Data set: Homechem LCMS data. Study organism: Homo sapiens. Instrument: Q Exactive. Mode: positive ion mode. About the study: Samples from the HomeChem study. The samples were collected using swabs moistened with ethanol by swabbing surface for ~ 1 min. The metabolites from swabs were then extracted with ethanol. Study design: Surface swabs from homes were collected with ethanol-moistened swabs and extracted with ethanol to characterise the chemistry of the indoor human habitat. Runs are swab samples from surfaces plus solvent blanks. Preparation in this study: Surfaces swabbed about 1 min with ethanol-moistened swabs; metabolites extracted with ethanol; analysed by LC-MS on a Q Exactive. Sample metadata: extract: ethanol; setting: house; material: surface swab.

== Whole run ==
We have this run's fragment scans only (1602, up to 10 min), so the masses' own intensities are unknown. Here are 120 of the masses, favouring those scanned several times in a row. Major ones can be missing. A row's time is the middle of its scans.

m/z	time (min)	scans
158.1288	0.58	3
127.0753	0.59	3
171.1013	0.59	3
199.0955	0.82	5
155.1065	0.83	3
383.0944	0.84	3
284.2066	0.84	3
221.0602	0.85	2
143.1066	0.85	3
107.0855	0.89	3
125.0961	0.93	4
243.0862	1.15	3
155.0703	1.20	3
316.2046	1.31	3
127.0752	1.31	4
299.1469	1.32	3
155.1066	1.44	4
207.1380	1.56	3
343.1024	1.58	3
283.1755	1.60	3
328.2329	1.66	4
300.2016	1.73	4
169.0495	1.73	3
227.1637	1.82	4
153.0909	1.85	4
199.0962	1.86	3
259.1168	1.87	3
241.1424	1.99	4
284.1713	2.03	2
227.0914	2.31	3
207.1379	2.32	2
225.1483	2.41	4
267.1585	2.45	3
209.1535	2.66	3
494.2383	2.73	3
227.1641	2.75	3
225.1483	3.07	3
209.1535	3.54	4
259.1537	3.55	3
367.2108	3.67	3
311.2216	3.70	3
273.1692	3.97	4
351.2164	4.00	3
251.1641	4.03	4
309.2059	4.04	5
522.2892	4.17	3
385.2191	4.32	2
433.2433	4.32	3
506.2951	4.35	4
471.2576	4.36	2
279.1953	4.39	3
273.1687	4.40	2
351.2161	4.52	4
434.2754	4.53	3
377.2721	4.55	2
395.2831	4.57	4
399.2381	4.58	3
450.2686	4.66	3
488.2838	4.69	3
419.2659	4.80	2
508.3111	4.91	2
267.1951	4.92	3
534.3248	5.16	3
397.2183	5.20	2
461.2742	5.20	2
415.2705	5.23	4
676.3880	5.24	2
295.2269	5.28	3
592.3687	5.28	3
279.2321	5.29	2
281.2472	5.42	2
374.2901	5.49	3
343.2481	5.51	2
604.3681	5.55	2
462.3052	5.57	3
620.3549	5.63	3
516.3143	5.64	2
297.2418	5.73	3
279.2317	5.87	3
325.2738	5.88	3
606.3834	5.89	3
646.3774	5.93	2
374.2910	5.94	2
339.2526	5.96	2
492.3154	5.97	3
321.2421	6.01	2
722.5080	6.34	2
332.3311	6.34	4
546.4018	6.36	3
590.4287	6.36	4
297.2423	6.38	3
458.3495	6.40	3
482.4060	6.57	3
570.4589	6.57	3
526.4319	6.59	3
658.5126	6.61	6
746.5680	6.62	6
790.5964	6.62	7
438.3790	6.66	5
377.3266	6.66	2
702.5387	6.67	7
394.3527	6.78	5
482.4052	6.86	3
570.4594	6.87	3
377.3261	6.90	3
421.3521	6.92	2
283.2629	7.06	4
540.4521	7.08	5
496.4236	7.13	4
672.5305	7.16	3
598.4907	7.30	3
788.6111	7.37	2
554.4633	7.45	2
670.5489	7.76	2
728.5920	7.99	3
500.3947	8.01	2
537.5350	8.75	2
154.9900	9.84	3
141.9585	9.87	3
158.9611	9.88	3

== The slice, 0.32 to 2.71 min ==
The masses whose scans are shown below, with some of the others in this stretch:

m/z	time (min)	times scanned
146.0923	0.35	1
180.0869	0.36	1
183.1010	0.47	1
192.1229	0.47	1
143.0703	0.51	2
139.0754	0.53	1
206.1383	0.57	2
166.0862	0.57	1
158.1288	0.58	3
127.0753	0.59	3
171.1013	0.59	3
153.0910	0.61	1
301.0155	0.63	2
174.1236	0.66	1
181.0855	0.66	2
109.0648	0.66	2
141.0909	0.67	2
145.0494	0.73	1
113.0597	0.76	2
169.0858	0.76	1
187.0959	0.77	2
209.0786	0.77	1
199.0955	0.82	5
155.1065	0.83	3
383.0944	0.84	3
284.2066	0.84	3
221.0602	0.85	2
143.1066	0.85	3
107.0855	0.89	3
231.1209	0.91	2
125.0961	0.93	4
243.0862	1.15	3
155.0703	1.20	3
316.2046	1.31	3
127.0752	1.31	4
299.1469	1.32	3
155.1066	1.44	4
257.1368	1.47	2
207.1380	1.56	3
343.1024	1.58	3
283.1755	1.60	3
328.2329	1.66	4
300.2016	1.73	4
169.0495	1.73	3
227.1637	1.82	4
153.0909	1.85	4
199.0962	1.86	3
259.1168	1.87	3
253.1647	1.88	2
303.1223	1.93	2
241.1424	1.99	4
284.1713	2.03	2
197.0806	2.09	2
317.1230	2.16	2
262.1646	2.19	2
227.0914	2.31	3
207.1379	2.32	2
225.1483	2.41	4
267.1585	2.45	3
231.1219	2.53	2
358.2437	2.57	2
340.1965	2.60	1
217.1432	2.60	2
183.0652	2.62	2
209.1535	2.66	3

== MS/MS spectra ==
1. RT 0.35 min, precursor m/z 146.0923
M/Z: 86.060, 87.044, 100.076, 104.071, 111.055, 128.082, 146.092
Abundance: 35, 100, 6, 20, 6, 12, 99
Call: Neutral formula C5H11N3O2 ([M+H]+); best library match 4-guanidinobutanoic acid, SMILES N=C(N)NCCCC(=O)O. Class: Organic acids and derivatives / Carboxylic acids and derivatives.
Peak assignments:
  86.060 C4H8NO+ (CH4N2O lost)
  87.044 C4H7O2+ from *CCCC(=O)O
  104.071 C4H10NO2+ (CH2N2 lost)
  111.055 C5H7N2O+ (H2O + NH3 lost)
  128.082 C5H10N3O+ (H2O lost)
  146.092 precursor

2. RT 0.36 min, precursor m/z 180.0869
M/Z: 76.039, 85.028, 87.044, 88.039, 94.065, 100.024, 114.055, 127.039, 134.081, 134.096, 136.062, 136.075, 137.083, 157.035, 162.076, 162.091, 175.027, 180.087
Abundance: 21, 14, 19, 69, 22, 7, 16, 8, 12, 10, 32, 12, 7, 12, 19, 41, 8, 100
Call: Ion C6H14NO5+, likely [M+H]+ of C6H13NO5; structure open.
Possible structures for C6H13NO5 [M+H]+ (probability):
  Tricine, O=C(O)CNC(CO)(CO)CO 0.24
  2-(2,3,4-trihydroxybutylamino)acetic acid, O=C(O)CNCC(O)C(O)CO 0.12
  none of these 0.64
Peak assignments:
  76.039 C2H6NO2+
  85.028 C4H5O2+
  87.044 C4H7O2+ (C2H7NO3 lost)
  88.039 C3H6NO2+ (C3H8O3 lost)
  114.055 C5H8NO2+
  127.039 C6H7O3+ (2 H2O + NH3 lost)
  134.081 C5H12NO3+ (CH2O2 lost)
  162.076 C6H12NO4+ (H2O lost)
  180.087 precursor

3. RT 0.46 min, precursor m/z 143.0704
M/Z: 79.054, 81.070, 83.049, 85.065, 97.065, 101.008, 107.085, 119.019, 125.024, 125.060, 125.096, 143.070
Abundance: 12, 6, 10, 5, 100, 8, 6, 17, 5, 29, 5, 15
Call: Composition C7H11O3+; not identified further.
Peak assignments:
  79.054 C6H7+ (CH2O2 + H2O lost)
  81.070 C6H9+ (CH2O3 lost)
  83.049 C5H7O+ (C2H4O2 lost)
  85.065 C5H9O+ (C2H2O2 lost)
  97.065 C6H9O+ (CH2O2 lost)
  125.060 C7H9O2+ (H2O lost)
  143.070 precursor

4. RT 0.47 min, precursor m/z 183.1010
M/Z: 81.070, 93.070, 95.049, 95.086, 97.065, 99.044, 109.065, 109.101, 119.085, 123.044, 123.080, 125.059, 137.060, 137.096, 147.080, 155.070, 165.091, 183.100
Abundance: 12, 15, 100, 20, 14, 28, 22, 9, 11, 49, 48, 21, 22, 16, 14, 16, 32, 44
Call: Composition C10H15O3+; not identified further.
Peak assignments:
  81.070 C6H9+
  93.070 C7H9+ (C3H6O3 lost)
  95.049 C6H7O+ (C4H8O2 lost)
  95.086 C7H11+ (C3H4O3 lost)
  97.065 C6H9O+ (C4H6O2 lost)
  99.044 C5H7O2+ (C5H8O lost)
  109.065 C7H9O+ (C3H6O2 lost)
  109.101 C8H13+ (C2H2O3 lost)
  119.085 C9H11+ (CH2O2 + H2O lost)
  123.044 C7H7O2+ (C3H8O lost)
  123.080 C8H11O+ (C2H4O2 lost)
  125.059 C7H9O2+ (C3H6O lost)
  137.060 C8H9O2+ (C2H6O lost)
  137.096 C9H13O+ (CH2O2 lost)
  147.080 C10H11O+ (2 H2O lost)
  155.070 C8H11O3+ (C2H4 lost)
  165.091 C10H13O2+ (H2O lost)
  183.100 precursor

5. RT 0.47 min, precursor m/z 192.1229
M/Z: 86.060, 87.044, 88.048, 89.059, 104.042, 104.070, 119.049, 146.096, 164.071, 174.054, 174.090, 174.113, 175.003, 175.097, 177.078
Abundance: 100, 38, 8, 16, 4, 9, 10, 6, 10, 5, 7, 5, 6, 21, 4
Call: Composition C8H18NO4+; not identified further.
Possible structures for C8H17NO4 [M+H]+ (probability):
  2-(2-hydroxyethoxy)ethyl 4-aminobutanoate, NCCCC(=O)OCCOCCO 0.52
  none of these 0.48
Peak assignments:
  86.060 C4H8NO+
  87.044 C4H7O2+
  89.059 C4H9O2+
  104.070 C4H10NO2+ (C4H8O2 lost)
  174.113 C8H16NO3+ (H2O lost)
  175.097 C8H15O4+ (NH3 lost)

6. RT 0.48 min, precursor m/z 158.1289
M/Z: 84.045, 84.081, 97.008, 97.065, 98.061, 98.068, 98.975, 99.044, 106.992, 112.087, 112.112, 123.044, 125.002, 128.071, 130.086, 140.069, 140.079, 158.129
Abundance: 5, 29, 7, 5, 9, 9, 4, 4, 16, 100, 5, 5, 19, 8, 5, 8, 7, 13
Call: Composition C7H16N3O+; not identified further.
Peak assignments:
  84.045 C4H6NO+ (C3H10N2 lost)
  84.081 C5H10N+ (C2H6N2O lost)
  97.065 C6H9O+ (CH7N3 lost)
  98.061 C5H8NO+ (C2H8N2 lost)
  112.087 C5H10N3+ (C2H6O lost)
  158.129 precursor

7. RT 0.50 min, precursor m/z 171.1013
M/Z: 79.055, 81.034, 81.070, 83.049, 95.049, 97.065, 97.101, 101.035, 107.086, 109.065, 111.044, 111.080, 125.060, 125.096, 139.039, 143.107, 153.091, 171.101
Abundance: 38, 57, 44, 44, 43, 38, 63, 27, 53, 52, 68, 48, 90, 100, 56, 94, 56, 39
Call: Composition C9H15O3+; not identified further.
Peak assignments:
  79.055 C6H7+ (C3H8O3 lost)
  81.034 C5H5O+ (C4H10O2 lost)
  81.070 C6H9+ (C3H6O3 lost)
  83.049 C5H7O+ (C4H8O2 lost)
  95.049 C6H7O+ (C3H8O2 lost)
  97.065 C6H9O+ (C3H6O2 lost)
  97.101 C7H13+ (C2H2O3 lost)
  107.086 C8H11+ (CH2O2 + H2O lost)
  109.065 C7H9O+ (C2H6O2 lost)
  111.044 C6H7O2+ (C3H8O lost)
  111.080 C7H11O+ (C2H4O2 lost)
  125.060 C7H9O2+ (C2H6O lost)
  143.107 C8H15O2+ (CO lost)
  153.091 C9H13O2+ (H2O lost)
  171.101 precursor

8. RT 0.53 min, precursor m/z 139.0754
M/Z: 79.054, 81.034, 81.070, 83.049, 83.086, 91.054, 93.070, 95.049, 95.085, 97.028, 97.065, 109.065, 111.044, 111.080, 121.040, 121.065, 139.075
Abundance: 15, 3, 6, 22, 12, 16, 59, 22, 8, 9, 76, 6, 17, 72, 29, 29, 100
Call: Composition C8H11O2+; not identified further.
Peak assignments:
  79.054 C6H7+ (C2H4O2 lost)
  81.034 C5H5O+ (C3H6O lost)
  81.070 C6H9+ (C2H2O2 lost)
  83.049 C5H7O+ (C3H4O lost)
  83.086 C6H11+ (C2O2 lost)
  91.054 C7H7+ (CH4O2 lost)
  93.070 C7H9+ (CH2O2 lost)
  95.049 C6H7O+ (C2H4O lost)
  95.085 C7H11+ (CO2 lost)
  97.028 C5H5O2+ (C3H6 lost)
  97.065 C6H9O+ (C2H2O lost)
  109.065 C7H9O+ (CH2O lost)
  111.044 C6H7O2+ (C2H4 lost)
  111.080 C7H11O+ (CO lost)
  121.065 C8H9O+ (H2O lost)
  139.075 precursor

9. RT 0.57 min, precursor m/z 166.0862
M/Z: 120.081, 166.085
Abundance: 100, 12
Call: Composition C9H12NO2+; not identified further. Likely class: Carboxylic acids and derivatives.
Peak assignments:
  120.081 C8H10N+ (CH2O2 lost)
  166.085 precursor

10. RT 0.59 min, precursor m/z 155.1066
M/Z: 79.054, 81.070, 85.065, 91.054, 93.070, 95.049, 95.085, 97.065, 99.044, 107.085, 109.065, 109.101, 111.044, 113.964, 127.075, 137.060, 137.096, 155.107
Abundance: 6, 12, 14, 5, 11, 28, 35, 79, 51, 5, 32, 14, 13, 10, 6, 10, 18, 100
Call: Composition C9H15O2+; not identified further.
Peak assignments:
  79.054 C6H7+ (C3H8O2 lost)
  81.070 C6H9+ (C3H6O2 lost)
  85.065 C5H9O+ (C4H6O lost)
  91.054 C7H7+
  93.070 C7H9+ (C2H6O2 lost)
  95.049 C6H7O+ (C3H8O lost)
  95.085 C7H11+ (C2H4O2 lost)
  97.065 C6H9O+ (C3H6O lost)
  99.044 C5H7O2+ (C4H8 lost)
  107.085 C8H11+ (CH4O2 lost)
  109.065 C7H9O+ (C2H6O lost)
  109.101 C8H13+ (CH2O2 lost)
  111.044 C6H7O2+ (C3H8 lost)
  127.075 C7H11O2+ (C2H4 lost)
  137.096 C9H13O+ (H2O lost)
  155.107 precursor

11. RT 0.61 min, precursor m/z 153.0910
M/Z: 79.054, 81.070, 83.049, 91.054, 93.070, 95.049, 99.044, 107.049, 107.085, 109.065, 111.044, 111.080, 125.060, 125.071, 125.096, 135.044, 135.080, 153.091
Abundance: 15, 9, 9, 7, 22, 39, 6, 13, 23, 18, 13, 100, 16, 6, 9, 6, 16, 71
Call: Composition C9H13O2+; not identified further.
Peak assignments:
  79.054 C6H7+ (C3H6O2 lost)
  81.070 C6H9+ (C3H4O2 lost)
  83.049 C5H7O+ (C4H6O lost)
  91.054 C7H7+ (C2H6O2 lost)
  93.070 C7H9+ (C2H4O2 lost)
  95.049 C6H7O+ (C3H6O lost)
  99.044 C5H7O2+ (C4H6 lost)
  107.049 C7H7O+ (C2H6O lost)
  107.085 C8H11+ (CH2O2 lost)
  109.065 C7H9O+ (C2H4O lost)
  111.044 C6H7O2+ (C3H6 lost)
  111.080 C7H11O+ (C2H2O lost)
  125.060 C7H9O2+ (C2H4 lost)
  153.091 precursor

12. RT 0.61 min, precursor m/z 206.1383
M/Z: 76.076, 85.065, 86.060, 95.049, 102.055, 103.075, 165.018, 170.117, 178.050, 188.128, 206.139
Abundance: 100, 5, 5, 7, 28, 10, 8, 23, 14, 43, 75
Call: Level 2: Dexpanthenol | C9H19NO4 | [M+H]+ | OCC(C)(C)C(O)C(=O)NCCCO No standard was run, so an isomer is possible. Compound class: Lipids and lipid-like molecules / Fatty Acyls.
Peak assignments:
  76.076 C3H10NO+
  85.065 C5H9O+
  86.060 C4H8NO+
  95.049 C6H7O+
  102.055 C4H8NO2+ from *C(=O)NCCCO
  103.075 C5H11O2+ from *C(O)C(C)(C)CO
  170.117 C9H16NO2+ (2 H2O lost)
  188.128 C9H18NO3+ (H2O lost)
  206.139 precursor

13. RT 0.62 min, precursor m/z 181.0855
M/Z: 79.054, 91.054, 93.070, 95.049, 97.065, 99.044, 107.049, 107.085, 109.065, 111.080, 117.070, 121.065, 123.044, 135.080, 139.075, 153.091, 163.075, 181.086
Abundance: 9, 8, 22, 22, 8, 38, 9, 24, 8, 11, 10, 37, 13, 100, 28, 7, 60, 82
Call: Level 3: related to the [M+H-H2O]+ ion of 3,4-dihydroxyphenylglycol, OCC(O)c1ccc(O)c(O)c1, with +C2H4 (+28.0313 Da). That gives C10H13O3+. Treat the relationship as a lead only.
Peak assignments:
  79.054 C6H7+
  93.070 C7H9+ (C3H4O3 lost)
  95.049 C6H7O+ (C4H6O2 lost)
  97.065 C6H9O+ (C4H4O2 lost)
  107.049 C7H7O+ (C3H6O2 lost)
  107.085 C8H11+ (C2H2O3 lost)
  111.080 C7H11O+ (C3H2O2 lost)
  121.065 C8H9O+ (C2H4O2 lost)
  123.044 C7H7O2+ (C3H6O lost)
  139.075 C8H11O2+ (C2H2O lost)
  153.091 C9H13O2+ (CO lost)
  163.075 C10H11O2+ (H2O lost)
  181.086 precursor

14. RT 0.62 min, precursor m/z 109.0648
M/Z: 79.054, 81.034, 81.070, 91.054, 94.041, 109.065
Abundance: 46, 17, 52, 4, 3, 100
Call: Composition C7H9O+; not identified further.
Peak assignments:
  79.054 C6H7+ (CH2O lost)
  81.034 C5H5O+ (C2H4 lost)
  81.070 C6H9+ (CO lost)
  91.054 C7H7+ (H2O lost)
  109.065 precursor

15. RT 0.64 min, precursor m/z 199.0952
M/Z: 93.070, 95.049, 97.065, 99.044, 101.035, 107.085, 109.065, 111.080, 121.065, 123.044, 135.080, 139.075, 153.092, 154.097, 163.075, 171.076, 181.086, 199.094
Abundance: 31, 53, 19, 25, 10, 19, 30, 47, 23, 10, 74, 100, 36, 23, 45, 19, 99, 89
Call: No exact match. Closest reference: 7,8-dihydroxy-3,5,7-trimethyl-8,8a-dihydro-1H-isochromen-6(7H)-one, CC1=CC2=C(C)C(=O)C(C)(O)C(O)C2CO1 ([M+H]+ 225.1121), shifted by -26.0157 (-C2H2). Likely C10H14O4, observed as [M+H]+. The scaffold is a hypothesis.
Peak assignments:
  93.070 C7H9+
  95.049 C6H7O+
  97.065 C6H9O+
  107.085 C8H11+ (C2H4O4 lost)
  109.065 C7H9O+ (C3H6O3 lost)
  111.080 C7H11O+ (C3H4O3 lost)
  121.065 C8H9O+ (C2H6O3 lost)
  123.044 C7H7O2+ (C3H8O2 lost)
  139.075 C8H11O2+ (C2H4O2 lost)
  163.075 C10H11O2+ (2 H2O lost)
  181.086 C10H13O3+ (H2O lost)
  199.094 precursor

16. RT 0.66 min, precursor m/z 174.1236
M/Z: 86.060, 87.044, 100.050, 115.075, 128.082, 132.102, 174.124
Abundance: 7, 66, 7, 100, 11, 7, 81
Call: Ion C7H16N3O2+, likely [M+H]+ of C7H15N3O2; structure open. Likely class: Carboxylic acids and derivatives.
Possible structures for C7H15N3O2 [M+H]+ (probability):
  ethyl 4-(diaminomethylideneamino)butanoate, CCOC(=O)CCCNC(=N)N (in silico) 0.17
  none of these 0.83
Peak assignments:
  86.060 C4H8NO+ (C3H8N2O lost)
  87.044 C4H7O2+ (C3H9N3 lost)
  100.050 C3H6N3O+ (C4H10O lost)
  115.075 C6H11O2+ (CH5N3 lost)
  128.082 C5H10N3O+ (C2H6O lost)
  132.102 C6H14NO2+ (CH2N2 lost)
  174.124 precursor

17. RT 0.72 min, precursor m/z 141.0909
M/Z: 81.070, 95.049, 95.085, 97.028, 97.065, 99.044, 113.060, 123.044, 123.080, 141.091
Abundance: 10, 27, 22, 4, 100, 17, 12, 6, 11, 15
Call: Composition C8H13O2+; not identified further.
Peak assignments:
  81.070 C6H9+ (C2H4O2 lost)
  95.049 C6H7O+ (C2H6O lost)
  95.085 C7H11+ (CH2O2 lost)
  97.028 C5H5O2+ (C3H8 lost)
  97.065 C6H9O+ (C2H4O lost)
  99.044 C5H7O2+ (C3H6 lost)
  113.060 C6H9O2+ (C2H4 lost)
  123.080 C8H11O+ (H2O lost)
  141.091 precursor

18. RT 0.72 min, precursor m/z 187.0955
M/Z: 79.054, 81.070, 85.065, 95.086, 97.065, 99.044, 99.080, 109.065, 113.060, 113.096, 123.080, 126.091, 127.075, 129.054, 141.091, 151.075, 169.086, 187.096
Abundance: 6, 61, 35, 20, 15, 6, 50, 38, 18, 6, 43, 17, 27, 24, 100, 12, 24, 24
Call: Ion C9H15O4+, likely [M+H]+ of C9H14O4; structure open.
Peak assignments:
  79.054 C6H7+
  81.070 C6H9+
  85.065 C5H9O+
  95.086 C7H11+ (C2H4O4 lost)
  97.065 C6H9O+ (C3H6O3 lost)
  99.044 C5H7O2+ (C4H8O2 lost)
  99.080 C6H11O+ (C3H4O3 lost)
  109.065 C7H9O+ (C2H6O3 lost)
  113.060 C6H9O2+ (C3H6O2 lost)
  113.096 C7H13O+ (C2H2O3 lost)
  123.080 C8H11O+ (CH2O2 + H2O lost)
  127.075 C7H11O2+ (C2H4O2 lost)
  129.054 C6H9O3+ (C3H6O lost)
  141.091 C8H13O2+ (CH2O2 lost)
  151.075 C9H11O2+ (2 H2O lost)
  169.086 C9H13O3+ (H2O lost)
  187.096 precursor

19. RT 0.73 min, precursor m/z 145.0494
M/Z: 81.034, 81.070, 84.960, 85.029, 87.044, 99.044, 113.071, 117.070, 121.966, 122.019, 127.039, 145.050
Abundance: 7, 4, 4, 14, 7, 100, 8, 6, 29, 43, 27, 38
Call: Composition C6H9O4+; not identified further.
Peak assignments:
  81.034 C5H5O+ (CH2O2 + H2O lost)
  85.029 C4H5O2+ (C2H4O2 lost)
  87.044 C4H7O2+ (C2H2O2 lost)
  99.044 C5H7O2+ (CH2O2 lost)
  127.039 C6H7O3+ (H2O lost)
  145.050 precursor

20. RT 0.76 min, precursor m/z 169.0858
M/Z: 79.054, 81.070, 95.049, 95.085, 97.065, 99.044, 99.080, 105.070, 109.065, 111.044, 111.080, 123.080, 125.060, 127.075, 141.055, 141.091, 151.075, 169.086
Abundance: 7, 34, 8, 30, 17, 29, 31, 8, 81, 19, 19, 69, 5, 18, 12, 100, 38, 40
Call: Composition C9H13O3+; not identified further.
Peak assignments:
  79.054 C6H7+ (C3H6O3 lost)
  81.070 C6H9+ (C3H4O3 lost)
  95.049 C6H7O+ (C3H6O2 lost)
  95.085 C7H11+ (C2H2O3 lost)
  97.065 C6H9O+ (C3H4O2 lost)
  99.044 C5H7O2+ (C4H6O lost)
  99.080 C6H11O+ (C3H2O2 lost)
  105.070 C8H9+ (CH2O2 + H2O lost)
  109.065 C7H9O+ (C2H4O2 lost)
  111.044 C6H7O2+ (C3H6O lost)
  111.080 C7H11O+ (C2H2O2 lost)
  123.080 C8H11O+ (CH2O2 lost)
  125.060 C7H9O2+ (C2H4O lost)
  127.075 C7H11O2+ (C2H2O lost)
  141.055 C7H9O3+ (C2H4 lost)
  141.091 C8H13O2+ (CO lost)
  151.075 C9H11O2+ (H2O lost)
  169.086 precursor

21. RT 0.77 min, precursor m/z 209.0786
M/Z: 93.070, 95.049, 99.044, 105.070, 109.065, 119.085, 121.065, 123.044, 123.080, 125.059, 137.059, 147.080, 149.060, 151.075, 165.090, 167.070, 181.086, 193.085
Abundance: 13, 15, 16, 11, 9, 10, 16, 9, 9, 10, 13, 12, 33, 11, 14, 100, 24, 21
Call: Appears at about the same time as scan 18, and together they fit one molecule, C9H14O4, as [M+H]+ there and [M+Na]+ here. So this ion is probably C9H14NaO4+.
Peak assignments:
  93.070 C7H9+
  95.049 C6H7O+
  99.044 C5H7O2+
  105.070 C8H9+
  109.065 C7H9O+
  121.065 C8H9O+
  123.044 C7H7O2+
  123.080 C8H11O+ (CH3NaO3 lost)
  125.059 C7H9O2+ (C2H5NaO2 lost)
  137.059 C8H9O2+
  149.060 C9H9O2+
  151.075 C9H11O2+
  167.070 C9H11O3+

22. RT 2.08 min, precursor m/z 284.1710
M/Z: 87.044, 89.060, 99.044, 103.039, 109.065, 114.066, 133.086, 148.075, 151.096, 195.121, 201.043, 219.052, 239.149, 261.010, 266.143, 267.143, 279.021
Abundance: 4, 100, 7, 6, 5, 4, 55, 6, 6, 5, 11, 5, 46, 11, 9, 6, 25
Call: Ion C11H26NO7+, likely [M+NH4]+ of C11H22O7; structure open.
Possible structures for C11H22O7 [M+NH4]+ (probability):
  O=COCCOCCOCCOCCOCCO (in silico) 0.21
  none of these 0.79
Peak assignments:
  87.044 C4H7O2+
  89.060 C4H9O2+
  99.044 C5H7O2+
  103.039 C4H7O3+
  109.065 C7H9O+
  133.086 C6H13O3+
  151.096 C6H15O4+
  239.149 C10H23O6+ (CH3NO lost)
  267.143 C11H23O7+ (NH3 lost)

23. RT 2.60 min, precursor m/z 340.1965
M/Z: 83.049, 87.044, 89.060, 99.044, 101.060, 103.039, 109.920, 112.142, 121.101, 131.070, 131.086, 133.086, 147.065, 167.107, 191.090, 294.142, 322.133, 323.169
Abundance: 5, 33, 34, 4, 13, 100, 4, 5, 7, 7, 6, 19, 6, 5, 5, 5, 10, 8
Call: Composition C14H30NO8+; not identified further.
Possible structures for C14H26O8 [M+NH4]+ (probability):
  1,4,7,10,13,16,19-heptaoxacyclohenicosan-2-one, O=C1COCCOCCOCCOCCOCCOCCO1 0.13
  C=COCCOCCOCCOCCOCCOCC(=O)O 0.05
  CC(C)(C)OC(=O)COCCOCCOCCOCC(=O)O 0.03
  none of these 0.79
Peak assignments:
  83.049 C5H7O+
  87.044 C4H7O2+
  89.060 C4H9O2+
  99.044 C5H7O2+
  101.060 C5H9O2+
  103.039 C4H7O3+
  121.101 C9H13+
  131.070 C6H11O3+
  131.086 C10H11+
  133.086 C6H13O3+
  147.065 C6H11O4+
  167.107 C10H15O2+
  191.090 C8H15O5+
  323.169 C14H27O8+ (NH3 lost)

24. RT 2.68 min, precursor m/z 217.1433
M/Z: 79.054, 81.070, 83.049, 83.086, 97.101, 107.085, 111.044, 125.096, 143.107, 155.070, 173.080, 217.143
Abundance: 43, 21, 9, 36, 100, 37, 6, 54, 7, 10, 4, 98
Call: Composition C11H21O4+; not identified further.
Peak assignments:
  79.054 C6H7+
  81.070 C6H9+
  83.049 C5H7O+
  83.086 C6H11+
  97.101 C7H13+
  107.085 C8H11+
  111.044 C6H7O2+
  143.107 C8H15O2+ (C3H6O2 lost)
  155.070 C8H11O3+
  173.080 C8H13O4+ (C3H8 lost)
  217.143 precursor

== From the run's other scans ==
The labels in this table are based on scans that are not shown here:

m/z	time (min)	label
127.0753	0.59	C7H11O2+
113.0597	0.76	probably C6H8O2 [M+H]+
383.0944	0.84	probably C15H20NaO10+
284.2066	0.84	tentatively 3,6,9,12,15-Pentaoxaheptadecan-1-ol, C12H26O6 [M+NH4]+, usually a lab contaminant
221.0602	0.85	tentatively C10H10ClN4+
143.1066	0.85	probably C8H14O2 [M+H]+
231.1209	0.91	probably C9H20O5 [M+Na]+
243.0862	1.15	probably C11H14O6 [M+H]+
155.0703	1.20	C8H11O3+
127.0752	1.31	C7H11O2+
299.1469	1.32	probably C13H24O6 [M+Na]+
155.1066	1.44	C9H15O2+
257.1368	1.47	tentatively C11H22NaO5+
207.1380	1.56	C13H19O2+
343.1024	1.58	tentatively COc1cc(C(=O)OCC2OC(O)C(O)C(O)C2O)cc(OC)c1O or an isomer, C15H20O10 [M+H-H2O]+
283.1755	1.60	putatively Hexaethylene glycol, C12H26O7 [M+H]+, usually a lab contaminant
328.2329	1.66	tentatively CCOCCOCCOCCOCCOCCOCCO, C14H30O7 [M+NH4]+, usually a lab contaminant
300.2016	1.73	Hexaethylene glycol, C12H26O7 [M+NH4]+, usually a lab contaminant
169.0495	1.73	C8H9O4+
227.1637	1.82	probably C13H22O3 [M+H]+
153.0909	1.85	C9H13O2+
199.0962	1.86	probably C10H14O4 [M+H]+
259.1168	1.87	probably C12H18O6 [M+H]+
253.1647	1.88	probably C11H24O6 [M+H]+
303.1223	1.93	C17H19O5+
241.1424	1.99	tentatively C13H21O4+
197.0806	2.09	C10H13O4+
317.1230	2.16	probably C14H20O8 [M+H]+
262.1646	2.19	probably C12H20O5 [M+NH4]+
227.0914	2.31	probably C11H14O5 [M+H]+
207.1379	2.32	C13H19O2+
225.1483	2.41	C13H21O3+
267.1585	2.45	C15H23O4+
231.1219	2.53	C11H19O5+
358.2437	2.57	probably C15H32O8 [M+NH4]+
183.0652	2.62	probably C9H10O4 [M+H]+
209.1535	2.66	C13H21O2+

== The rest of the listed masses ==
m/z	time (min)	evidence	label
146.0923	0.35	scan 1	putatively 4-guanidinobutanoic acid, C5H11N3O2 [M+H]+
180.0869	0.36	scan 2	probably C6H13NO5 [M+H]+
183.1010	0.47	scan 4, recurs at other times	C10H15O3+ (perhaps background, or a peak's tail)
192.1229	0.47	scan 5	C8H18NO4+
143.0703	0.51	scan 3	C7H11O3+
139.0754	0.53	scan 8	C8H11O2+
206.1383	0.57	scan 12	putatively Dexpanthenol, C9H19NO4 [M+H]+
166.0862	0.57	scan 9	C9H12NO2+
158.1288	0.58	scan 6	C7H16N3O+
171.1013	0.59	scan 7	C9H15O3+
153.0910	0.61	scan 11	C9H13O2+
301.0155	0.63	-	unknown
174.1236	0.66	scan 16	probably C7H15N3O2 [M+H]+
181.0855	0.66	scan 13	C10H13O3+
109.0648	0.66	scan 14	C7H9O+
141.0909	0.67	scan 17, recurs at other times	C8H13O2+ (perhaps background, or a peak's tail)
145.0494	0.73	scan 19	C6H9O4+
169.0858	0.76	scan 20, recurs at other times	C9H13O3+ (perhaps background, or a peak's tail)
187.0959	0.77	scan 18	probably C9H14O4 [M+H]+
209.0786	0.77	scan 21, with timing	probably [M+Na]+ of the molecule that gives 187.0959 (C9H14O4)
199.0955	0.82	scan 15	probably C10H14O4 [M+H]+
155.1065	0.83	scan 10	C9H15O2+
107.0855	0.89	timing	probably [M+H-2H2O]+ of the molecule that gives 143.1066 (C8H14O2)
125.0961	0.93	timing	probably [M+H-H2O]+ of the molecule that gives 143.1066 (C8H14O2)
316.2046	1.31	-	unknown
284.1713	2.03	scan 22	probably C11H22O7 [M+NH4]+
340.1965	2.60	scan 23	C14H30NO8+
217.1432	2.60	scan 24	C11H21O4+

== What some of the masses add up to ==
- At 0.77 min, 2 masses probably come from one molecule, C9H14O4: 187.0959 [M+H]+ and 209.0786 [M+Na]+.
- At 0.85 min, 3 masses probably come from one molecule, C8H14O2: 143.1066 [M+H]+, 125.0961 [M+H-H2O]+ and 107.0855 [M+H-2H2O]+.